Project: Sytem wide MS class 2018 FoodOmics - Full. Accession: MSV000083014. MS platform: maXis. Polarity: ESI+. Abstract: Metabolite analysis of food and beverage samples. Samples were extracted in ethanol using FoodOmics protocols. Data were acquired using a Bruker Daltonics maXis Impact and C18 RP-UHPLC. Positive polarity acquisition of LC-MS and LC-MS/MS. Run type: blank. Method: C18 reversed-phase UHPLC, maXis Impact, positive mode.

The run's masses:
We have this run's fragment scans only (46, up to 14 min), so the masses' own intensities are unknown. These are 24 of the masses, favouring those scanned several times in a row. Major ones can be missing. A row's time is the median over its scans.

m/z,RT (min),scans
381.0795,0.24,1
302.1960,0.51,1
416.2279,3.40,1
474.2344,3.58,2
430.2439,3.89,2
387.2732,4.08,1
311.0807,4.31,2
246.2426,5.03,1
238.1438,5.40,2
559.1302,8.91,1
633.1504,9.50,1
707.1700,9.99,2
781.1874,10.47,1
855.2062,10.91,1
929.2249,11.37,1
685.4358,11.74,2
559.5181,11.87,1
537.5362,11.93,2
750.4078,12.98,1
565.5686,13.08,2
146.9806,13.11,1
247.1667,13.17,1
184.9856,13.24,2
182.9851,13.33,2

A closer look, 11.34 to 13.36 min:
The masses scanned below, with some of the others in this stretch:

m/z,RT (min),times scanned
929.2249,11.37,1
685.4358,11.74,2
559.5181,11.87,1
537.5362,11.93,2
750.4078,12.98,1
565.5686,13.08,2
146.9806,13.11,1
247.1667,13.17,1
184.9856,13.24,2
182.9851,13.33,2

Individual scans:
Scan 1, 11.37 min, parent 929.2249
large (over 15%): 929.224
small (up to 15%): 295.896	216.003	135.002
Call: Likely siloxane background ion. A better scan would help confirm this.

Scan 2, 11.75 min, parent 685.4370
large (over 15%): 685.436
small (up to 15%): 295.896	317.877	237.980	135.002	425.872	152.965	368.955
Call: Composition C42H63NaO4P+; not identified further. This ion alone may not settle the call.

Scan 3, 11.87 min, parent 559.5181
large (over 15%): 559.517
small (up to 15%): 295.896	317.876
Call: Composition C34H68N2NaO2+; not identified further. This ion alone may not settle the call.

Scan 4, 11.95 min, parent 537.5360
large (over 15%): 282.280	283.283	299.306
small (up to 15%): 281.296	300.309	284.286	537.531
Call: Tentatively N-[2-(hexadecanoylamino)ethyl]hexadecanamide, CCCCCCCCCCCCCCCC(=O)NCCNC(=O)CCCCCCCCCCCCCCC or a related isomer (C34H68N2O2, [M+H]+).
Peak formulas, by exact mass:
537.531 C34H69N2O2+ precursor
299.306 C18H39N2O+
282.280 C18H36NO+
281.296 C18H37N2+

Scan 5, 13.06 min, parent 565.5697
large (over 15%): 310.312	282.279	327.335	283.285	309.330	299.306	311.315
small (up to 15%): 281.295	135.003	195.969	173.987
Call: [M+H]+ of C36H72N2O2; probably N-[2-(hexadecanoylamino)ethyl]octadecanamide, CCCCCCCCCCCCCCCCCC(=O)NCCNC(=O)CCCCCCCCCCCCCCC or a near isomer.
Peak formulas, by exact mass:
327.335 C20H43N2O+
310.312 C20H40NO+
299.306 C18H39N2O+
282.279 C18H36NO+
281.295 C18H37N2+

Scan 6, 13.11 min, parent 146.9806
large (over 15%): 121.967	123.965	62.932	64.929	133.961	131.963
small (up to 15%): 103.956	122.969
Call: Likely inorganic or metal-containing ion.

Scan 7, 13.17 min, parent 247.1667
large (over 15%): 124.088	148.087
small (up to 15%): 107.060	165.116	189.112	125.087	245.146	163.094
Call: Tentative composition C12H19N6+.
Peak formulas, by exact mass:
148.087 C8H10N3+ (C4H9N3 lost)
124.088 C6H10N3+
107.060 C6H7N2+

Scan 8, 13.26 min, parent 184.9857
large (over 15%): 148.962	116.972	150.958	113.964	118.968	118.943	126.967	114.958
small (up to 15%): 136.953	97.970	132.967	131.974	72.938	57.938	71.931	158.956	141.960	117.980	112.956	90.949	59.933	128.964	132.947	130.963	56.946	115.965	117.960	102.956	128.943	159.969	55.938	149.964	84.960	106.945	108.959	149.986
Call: Likely inorganic or metal-containing ion.

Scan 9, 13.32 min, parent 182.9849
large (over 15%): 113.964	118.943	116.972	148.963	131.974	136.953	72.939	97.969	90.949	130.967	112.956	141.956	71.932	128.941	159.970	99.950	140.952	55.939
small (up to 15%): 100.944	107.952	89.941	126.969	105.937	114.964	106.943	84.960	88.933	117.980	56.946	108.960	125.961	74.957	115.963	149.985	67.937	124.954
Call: Likely inorganic or metal-containing ion.

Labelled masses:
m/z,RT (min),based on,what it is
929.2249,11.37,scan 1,probably a siloxane background ion
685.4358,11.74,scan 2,probably C42H63NaO4P+
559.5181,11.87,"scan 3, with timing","probably [M+Na]+ of the molecule that gives 537.5362 (tentatively N-[2-(hexadecanoylamino)ethyl]hexadecanamide or an isomer), usually a lab contaminant"
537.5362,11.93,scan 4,"tentatively N-[2-(hexadecanoylamino)ethyl]hexadecanamide or an isomer, C34H68N2O2 [M+H]+, usually a lab contaminant"
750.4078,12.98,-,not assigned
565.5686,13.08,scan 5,"likely N-[2-(hexadecanoylamino)ethyl]octadecanamide or an isomer, C36H72N2O2 [M+H]+, usually a lab contaminant"
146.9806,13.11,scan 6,probably an inorganic or metal-containing ion
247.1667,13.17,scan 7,tentatively C12H19N6+
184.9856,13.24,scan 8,probably an inorganic or metal-containing ion
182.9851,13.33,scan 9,probably an inorganic or metal-containing ion

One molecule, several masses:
- At 11.93 min, 2 masses probably come from one molecule, tentatively N-[2-(hexadecanoylamino)ethyl]hexadecanamide or an isomer (C34H68N2O2), usually a lab contaminant: 537.5362 [M+H]+ and 559.5181 [M+Na]+.